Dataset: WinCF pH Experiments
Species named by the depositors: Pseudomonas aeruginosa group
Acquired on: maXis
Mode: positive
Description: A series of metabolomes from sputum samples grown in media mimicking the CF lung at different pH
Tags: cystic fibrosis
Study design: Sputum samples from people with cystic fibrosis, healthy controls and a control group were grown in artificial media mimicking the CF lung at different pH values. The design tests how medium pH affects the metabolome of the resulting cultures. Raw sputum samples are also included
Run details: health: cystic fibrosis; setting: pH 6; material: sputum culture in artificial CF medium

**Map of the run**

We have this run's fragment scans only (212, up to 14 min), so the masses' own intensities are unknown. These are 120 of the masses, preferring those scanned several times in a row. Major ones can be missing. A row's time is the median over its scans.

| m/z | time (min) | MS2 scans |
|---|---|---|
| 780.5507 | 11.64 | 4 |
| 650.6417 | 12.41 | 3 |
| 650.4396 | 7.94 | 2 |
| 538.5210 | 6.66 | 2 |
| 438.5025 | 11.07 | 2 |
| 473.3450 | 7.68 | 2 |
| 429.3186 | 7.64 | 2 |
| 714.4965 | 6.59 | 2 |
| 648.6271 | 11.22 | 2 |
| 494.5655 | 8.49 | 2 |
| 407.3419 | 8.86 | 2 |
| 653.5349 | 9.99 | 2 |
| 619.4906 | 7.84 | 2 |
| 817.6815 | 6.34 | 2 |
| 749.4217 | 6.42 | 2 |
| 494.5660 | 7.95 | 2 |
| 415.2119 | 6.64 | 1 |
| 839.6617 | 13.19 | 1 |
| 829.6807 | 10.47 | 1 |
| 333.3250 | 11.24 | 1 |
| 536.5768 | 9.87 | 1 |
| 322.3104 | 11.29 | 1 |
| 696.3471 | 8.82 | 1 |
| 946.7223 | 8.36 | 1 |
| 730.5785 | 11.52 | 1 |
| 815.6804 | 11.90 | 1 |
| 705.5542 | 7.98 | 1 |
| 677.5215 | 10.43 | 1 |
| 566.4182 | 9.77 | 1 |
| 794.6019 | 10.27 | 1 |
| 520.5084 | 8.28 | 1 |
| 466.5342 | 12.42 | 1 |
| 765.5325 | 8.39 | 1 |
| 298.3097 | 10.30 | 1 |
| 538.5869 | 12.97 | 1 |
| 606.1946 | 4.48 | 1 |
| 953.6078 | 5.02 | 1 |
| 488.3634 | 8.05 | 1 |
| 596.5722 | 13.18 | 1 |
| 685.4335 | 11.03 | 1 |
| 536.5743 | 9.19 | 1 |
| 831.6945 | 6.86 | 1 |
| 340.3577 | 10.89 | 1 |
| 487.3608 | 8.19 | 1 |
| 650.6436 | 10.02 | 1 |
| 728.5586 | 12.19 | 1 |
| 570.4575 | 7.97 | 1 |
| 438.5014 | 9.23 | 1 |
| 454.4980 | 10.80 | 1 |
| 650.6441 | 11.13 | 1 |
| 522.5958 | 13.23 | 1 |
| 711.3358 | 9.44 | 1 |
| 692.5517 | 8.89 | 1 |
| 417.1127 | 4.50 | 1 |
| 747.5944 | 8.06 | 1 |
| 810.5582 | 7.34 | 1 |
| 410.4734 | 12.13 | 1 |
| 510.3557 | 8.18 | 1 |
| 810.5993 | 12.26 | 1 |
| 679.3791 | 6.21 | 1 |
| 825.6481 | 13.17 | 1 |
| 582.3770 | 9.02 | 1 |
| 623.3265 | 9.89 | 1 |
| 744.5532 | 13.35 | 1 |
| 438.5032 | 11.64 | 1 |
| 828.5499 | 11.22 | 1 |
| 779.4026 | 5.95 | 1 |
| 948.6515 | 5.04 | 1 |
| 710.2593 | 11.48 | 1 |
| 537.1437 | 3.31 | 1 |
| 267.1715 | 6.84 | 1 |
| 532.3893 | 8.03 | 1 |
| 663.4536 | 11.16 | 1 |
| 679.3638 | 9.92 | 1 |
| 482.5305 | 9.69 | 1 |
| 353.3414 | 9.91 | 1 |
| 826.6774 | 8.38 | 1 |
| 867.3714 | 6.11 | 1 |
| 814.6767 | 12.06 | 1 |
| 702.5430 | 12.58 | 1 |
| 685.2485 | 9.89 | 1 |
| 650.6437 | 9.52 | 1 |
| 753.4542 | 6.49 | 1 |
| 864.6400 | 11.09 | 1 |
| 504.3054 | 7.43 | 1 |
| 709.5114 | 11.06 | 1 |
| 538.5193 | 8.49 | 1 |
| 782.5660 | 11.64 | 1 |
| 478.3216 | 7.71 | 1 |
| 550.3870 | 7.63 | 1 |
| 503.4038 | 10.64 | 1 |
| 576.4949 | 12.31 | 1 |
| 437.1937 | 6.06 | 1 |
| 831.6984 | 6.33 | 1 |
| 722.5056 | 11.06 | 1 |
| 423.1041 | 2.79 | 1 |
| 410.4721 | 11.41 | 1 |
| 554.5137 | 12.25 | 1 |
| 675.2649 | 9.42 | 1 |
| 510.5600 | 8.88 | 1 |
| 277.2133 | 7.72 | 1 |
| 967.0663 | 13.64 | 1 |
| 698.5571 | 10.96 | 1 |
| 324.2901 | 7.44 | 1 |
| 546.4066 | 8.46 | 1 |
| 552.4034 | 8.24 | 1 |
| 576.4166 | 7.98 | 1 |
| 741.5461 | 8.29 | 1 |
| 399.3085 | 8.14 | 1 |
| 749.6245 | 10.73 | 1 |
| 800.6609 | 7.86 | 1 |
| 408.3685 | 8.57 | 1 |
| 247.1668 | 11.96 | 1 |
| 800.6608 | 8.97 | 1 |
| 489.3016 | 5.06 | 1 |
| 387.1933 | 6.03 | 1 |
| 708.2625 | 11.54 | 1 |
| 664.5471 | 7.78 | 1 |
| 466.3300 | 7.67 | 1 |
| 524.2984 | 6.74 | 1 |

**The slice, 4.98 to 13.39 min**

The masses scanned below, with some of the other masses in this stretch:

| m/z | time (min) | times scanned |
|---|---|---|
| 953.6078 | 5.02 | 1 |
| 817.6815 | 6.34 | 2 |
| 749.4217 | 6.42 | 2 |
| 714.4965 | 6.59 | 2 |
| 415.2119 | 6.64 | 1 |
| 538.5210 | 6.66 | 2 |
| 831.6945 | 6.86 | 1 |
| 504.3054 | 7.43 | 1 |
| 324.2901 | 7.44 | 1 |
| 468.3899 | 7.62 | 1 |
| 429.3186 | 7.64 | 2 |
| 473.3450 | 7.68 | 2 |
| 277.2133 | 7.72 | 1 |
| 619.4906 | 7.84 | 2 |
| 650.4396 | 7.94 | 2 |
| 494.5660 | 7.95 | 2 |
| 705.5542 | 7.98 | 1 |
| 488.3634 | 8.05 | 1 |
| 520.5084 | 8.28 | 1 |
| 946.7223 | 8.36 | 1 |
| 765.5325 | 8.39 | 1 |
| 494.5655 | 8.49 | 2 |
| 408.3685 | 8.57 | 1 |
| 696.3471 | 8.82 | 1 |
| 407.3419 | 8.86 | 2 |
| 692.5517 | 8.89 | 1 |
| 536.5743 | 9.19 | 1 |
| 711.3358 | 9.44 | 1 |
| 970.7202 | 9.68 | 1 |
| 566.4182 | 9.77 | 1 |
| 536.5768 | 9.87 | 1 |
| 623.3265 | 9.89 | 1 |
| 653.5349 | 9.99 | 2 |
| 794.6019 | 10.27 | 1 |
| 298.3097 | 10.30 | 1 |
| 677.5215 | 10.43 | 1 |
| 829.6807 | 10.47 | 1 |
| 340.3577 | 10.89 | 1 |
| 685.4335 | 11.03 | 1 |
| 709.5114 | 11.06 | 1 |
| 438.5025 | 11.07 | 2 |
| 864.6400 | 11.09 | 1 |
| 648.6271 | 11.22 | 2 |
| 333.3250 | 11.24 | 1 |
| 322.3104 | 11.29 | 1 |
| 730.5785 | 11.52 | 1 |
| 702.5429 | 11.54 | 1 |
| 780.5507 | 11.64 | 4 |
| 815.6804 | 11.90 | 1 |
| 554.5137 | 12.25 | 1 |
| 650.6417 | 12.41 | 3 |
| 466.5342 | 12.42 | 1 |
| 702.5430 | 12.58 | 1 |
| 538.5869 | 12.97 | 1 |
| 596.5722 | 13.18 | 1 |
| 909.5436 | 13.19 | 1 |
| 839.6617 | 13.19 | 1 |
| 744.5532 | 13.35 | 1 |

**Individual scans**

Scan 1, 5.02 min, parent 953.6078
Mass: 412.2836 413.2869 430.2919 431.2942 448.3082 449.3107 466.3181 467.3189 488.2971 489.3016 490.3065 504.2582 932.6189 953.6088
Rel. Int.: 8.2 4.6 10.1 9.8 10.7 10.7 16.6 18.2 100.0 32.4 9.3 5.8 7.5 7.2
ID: Composition C52H86N2NaO12+; not identified further.
Assigned peaks:
- 953.6088 = C52H86N2NaO12+ precursor
- 467.3189 = C23H47O9+

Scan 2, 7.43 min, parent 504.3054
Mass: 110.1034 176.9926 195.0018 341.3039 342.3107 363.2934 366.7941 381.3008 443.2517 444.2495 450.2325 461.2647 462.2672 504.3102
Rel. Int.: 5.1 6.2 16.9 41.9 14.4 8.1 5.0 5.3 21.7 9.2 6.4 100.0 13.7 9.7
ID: Level 3: C23H48NO7P | [M+Na]+ | LPE 18:0 or isomer. Branching and the place of the chain on the backbone are not determined.
Assigned peaks:
- 504.3102 = C23H48NNaO7P+ precursor
- 461.2647 = C21H43NaO7P+ (C2H5N lost)
- 443.2517 = C21H41NaO6P+ (C2H7NO lost)
- 341.3039 = C21H41O3+
- 195.0018 = C3H9NaO6P+
- 176.9926 = C3H7NaO5P+

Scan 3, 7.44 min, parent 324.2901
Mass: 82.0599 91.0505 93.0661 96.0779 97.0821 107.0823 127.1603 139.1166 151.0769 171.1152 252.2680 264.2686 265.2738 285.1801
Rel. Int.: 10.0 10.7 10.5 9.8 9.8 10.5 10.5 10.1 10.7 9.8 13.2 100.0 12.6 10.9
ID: Composition C20H38NO2+; not identified further.
Assigned peaks:
- 264.2686 = C18H34N+ (C2H4O2 lost)
- 252.2680 = C17H34N+ (C3H4O2 lost)

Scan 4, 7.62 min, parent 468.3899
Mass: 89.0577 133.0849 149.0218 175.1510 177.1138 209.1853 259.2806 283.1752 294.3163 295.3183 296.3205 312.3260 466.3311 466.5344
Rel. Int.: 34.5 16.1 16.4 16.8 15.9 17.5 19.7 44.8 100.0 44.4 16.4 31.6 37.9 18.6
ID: Tentative composition C24H54NO7+. Some main peaks are unassigned, so the spectrum may be mixed.

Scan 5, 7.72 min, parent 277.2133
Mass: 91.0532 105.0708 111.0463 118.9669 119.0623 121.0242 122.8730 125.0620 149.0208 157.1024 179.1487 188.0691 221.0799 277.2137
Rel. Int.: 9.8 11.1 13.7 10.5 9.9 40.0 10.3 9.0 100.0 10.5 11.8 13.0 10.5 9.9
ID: Not annotated.

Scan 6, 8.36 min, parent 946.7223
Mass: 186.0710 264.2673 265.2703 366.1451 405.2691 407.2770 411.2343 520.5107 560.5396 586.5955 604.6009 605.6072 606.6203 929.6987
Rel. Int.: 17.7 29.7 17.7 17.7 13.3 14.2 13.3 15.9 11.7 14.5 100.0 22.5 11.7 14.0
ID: C52H100NO13+; most likely C52H99NO13 as [M+H]+. No structure assigned.
Assigned peaks:
- 606.6203 = C40H80NO2+
- 604.6009 = C40H78NO2+
- 560.5396 = C37H70NO2+
- 407.2770 = C24H39O5+
- 366.1451 = C22H22O5+•
- 264.2673 = C18H34N+

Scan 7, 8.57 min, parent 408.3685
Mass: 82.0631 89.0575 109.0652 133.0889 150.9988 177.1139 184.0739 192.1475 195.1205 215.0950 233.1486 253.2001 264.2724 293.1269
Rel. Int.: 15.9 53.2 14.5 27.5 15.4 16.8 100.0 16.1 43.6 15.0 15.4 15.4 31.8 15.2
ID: Small ions: 109.0652 C7H9O+.

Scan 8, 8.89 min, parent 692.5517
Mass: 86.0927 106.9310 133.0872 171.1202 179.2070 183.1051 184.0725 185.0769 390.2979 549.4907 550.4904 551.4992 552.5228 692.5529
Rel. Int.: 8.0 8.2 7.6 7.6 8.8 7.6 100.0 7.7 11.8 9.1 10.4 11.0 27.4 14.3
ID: Unassigned.

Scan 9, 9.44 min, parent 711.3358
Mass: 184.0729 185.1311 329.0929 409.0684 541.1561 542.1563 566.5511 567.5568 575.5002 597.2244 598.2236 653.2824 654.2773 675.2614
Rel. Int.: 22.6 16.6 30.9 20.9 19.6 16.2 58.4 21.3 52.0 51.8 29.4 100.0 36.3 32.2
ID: Unknown.

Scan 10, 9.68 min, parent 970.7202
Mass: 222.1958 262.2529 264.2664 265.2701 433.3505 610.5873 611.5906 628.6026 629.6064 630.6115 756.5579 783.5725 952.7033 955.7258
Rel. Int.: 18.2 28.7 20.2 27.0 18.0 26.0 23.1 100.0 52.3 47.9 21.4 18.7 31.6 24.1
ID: C54H100NO13+; most likely C54H99NO13 as [M+H]+. No structure assigned.
Assigned peaks:
- 952.7033 = C54H98NO12+ (H2O lost)
- 629.6064 = C39H81O5+
- 628.6026 = C42H78NO2+
- 433.3505 = C24H49O6+
- 262.2529 = C18H32N+

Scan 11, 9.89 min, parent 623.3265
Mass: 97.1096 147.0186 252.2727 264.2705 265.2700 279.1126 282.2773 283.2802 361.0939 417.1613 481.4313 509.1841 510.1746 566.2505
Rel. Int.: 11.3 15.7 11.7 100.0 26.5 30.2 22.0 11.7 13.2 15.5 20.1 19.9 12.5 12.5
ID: Unknown.

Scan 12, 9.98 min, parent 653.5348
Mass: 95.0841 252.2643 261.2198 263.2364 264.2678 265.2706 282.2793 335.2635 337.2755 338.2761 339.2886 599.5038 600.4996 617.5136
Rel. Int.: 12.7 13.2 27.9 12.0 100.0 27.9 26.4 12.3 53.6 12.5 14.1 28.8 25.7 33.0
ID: Tentative composition C39H73O7+. A better scan would help confirm this.

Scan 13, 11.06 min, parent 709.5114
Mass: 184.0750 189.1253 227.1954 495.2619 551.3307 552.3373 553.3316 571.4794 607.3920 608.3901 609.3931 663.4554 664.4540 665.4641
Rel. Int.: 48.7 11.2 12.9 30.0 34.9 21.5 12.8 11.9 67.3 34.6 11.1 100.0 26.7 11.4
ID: Neutral losses: C2H7N to 664.4540.

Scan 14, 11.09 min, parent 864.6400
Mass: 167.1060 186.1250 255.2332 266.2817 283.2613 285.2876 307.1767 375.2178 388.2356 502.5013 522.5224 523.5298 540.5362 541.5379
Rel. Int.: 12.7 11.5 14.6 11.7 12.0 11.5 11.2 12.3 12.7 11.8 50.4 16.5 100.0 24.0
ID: C46H90NO13+; most likely C46H89NO13 as [M+H]+. No structure assigned.
Assigned peaks:
- 540.5362 = C34H70NO3+
- 522.5224 = C34H68NO2+
- 375.2178 = C22H31O5+
- 283.2613 = C18H35O2+
- 255.2332 = C16H31O2+
- 167.1060 = C10H15O2+
Structure candidates for C46H89NO13 [M+H]+, most likely first:
- CCCCCCCCCCCCCCCC(=O)NC(COC1OC(COC2OC(CO)C(O)C(O)C2O)C(O)C(O)C1O)C(O)CCCCCCCCCCCCCCC, p=0.15
- other, p=0.85

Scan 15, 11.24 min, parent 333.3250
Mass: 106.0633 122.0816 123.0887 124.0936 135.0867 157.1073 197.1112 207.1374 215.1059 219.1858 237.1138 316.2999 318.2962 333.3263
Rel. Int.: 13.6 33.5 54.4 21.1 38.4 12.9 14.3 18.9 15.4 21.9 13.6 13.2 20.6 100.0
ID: Tentative composition C22H41N2+. A better scan would help confirm this. Some main peaks are unassigned, so the spectrum may be mixed.

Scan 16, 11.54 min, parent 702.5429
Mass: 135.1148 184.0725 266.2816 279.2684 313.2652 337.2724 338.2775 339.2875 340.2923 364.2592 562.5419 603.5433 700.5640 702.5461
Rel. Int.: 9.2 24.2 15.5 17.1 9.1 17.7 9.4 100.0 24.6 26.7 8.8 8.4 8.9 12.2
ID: Composition C39H77NO7P+; not identified further. Class: Glycerophospholipids.
Assigned peaks:
- 702.5461 = C39H77NO7P+ precursor
- 364.2592 = C18H39NO4P+
- 339.2875 = C21H39O3+
- 337.2724 = C21H37O3+
- 279.2684 = C19H35O+

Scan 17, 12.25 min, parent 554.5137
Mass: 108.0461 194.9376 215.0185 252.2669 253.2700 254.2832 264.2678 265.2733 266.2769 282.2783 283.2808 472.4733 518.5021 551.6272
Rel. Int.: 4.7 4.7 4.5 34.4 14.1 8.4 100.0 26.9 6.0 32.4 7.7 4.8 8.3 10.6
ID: C34H68NO4+; most likely C34H67NO4 as [M+H]+. No structure assigned.
Assigned peaks:
- 472.4733 = C29H62NO3+ (C5H6O lost)
- 282.2783 = C18H36NO+
- 264.2678 = C18H34N+
- 254.2832 = C17H36N+
- 252.2669 = C17H34N+

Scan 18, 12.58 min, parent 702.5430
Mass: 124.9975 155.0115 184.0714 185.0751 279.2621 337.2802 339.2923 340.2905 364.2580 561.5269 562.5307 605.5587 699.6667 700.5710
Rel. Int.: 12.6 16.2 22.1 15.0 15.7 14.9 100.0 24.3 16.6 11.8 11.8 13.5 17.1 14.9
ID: Composition C39H77NO7P+; not identified further.
Assigned peaks:
- 562.5307 = C33H73NO3P+
- 561.5269 = C37H69O3+
- 364.2580 = C22H36O4+•
- 339.2923 = C24H37N+•

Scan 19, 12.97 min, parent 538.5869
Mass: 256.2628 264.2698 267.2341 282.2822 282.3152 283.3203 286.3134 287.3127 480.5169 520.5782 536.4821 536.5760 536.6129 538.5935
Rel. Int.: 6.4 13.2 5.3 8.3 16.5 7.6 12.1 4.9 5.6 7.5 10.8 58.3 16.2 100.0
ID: Neutral losses: H2O to 520.5782.

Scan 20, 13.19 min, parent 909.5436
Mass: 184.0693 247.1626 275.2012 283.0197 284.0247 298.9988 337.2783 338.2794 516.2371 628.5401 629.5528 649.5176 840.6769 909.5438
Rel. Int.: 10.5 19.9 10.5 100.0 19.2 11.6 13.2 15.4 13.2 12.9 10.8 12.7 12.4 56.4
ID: Likely the lipid PI 38:4 (C47H83O13P, [M+Na]+).
Assigned peaks:
- 909.5438 = C47H83NaO13P+ precursor
- 629.5528 = C41H73O4+
- 275.2012 = C18H27O2+

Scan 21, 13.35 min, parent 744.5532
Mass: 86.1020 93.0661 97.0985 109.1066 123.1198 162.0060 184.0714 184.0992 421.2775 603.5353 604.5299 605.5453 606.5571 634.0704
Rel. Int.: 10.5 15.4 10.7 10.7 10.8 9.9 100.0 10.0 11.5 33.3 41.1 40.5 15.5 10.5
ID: Tentative composition C41H79NO8P+.

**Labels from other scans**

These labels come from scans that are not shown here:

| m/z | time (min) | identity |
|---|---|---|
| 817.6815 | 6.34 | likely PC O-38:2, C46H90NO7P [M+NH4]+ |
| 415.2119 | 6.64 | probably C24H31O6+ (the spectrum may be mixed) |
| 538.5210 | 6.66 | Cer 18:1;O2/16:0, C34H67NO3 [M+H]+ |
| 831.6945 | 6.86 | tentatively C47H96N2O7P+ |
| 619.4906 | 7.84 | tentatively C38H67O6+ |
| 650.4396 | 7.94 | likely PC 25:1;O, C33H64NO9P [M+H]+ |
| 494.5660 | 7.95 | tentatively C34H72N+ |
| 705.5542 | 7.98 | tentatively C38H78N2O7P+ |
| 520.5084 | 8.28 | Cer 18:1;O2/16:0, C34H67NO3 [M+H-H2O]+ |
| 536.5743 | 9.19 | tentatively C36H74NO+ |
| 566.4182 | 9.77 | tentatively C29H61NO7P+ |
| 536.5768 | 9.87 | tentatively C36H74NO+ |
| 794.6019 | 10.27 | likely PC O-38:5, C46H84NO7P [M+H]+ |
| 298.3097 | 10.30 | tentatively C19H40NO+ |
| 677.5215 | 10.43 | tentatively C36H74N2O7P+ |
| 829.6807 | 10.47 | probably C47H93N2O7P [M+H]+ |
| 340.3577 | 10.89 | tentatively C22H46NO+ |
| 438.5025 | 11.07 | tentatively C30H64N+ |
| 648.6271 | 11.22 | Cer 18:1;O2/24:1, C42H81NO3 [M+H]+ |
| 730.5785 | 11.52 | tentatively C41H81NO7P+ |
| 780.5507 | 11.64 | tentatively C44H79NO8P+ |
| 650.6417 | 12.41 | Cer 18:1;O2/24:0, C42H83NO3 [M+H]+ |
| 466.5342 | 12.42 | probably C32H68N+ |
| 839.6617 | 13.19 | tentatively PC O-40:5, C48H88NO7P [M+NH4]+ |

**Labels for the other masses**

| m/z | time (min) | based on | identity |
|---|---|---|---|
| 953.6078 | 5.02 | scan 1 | C52H86N2NaO12+ |
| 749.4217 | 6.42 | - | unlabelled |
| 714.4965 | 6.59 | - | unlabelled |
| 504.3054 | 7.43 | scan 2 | tentatively LPE 18:0 or an isomer, C23H48NO7P [M+Na]+ |
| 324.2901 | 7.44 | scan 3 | C20H38NO2+ |
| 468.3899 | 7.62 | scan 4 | tentatively C24H54NO7+ (the spectrum may be mixed) |
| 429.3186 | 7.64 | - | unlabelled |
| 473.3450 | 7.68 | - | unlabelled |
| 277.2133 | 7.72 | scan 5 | unlabelled |
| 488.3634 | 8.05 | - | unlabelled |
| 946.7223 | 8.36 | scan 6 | probably C52H99NO13 [M+H]+ |
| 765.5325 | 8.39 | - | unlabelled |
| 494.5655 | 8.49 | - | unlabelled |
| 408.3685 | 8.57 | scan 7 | unlabelled |
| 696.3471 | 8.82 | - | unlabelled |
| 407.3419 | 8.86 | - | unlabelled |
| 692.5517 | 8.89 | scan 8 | unlabelled |
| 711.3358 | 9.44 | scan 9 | unlabelled |
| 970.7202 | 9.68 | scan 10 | probably C54H99NO13 [M+H]+ |
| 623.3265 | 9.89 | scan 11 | unlabelled |
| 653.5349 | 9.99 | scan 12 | tentatively C39H73O7+ |
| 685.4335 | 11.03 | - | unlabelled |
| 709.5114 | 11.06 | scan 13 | unlabelled |
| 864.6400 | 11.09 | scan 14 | probably C46H89NO13 [M+H]+ |
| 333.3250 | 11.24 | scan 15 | tentatively C22H41N2+ (the spectrum may be mixed) |
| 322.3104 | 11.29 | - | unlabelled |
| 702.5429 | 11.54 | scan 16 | C39H77NO7P+ |
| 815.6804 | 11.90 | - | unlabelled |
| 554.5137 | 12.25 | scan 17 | probably C34H67NO4 [M+H]+ |
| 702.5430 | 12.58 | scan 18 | C39H77NO7P+ |
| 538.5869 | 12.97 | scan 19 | unlabelled |
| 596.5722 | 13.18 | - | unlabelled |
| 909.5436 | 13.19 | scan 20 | likely PI 38:4, C47H83O13P [M+Na]+ |
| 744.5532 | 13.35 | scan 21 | tentatively C41H79NO8P+ |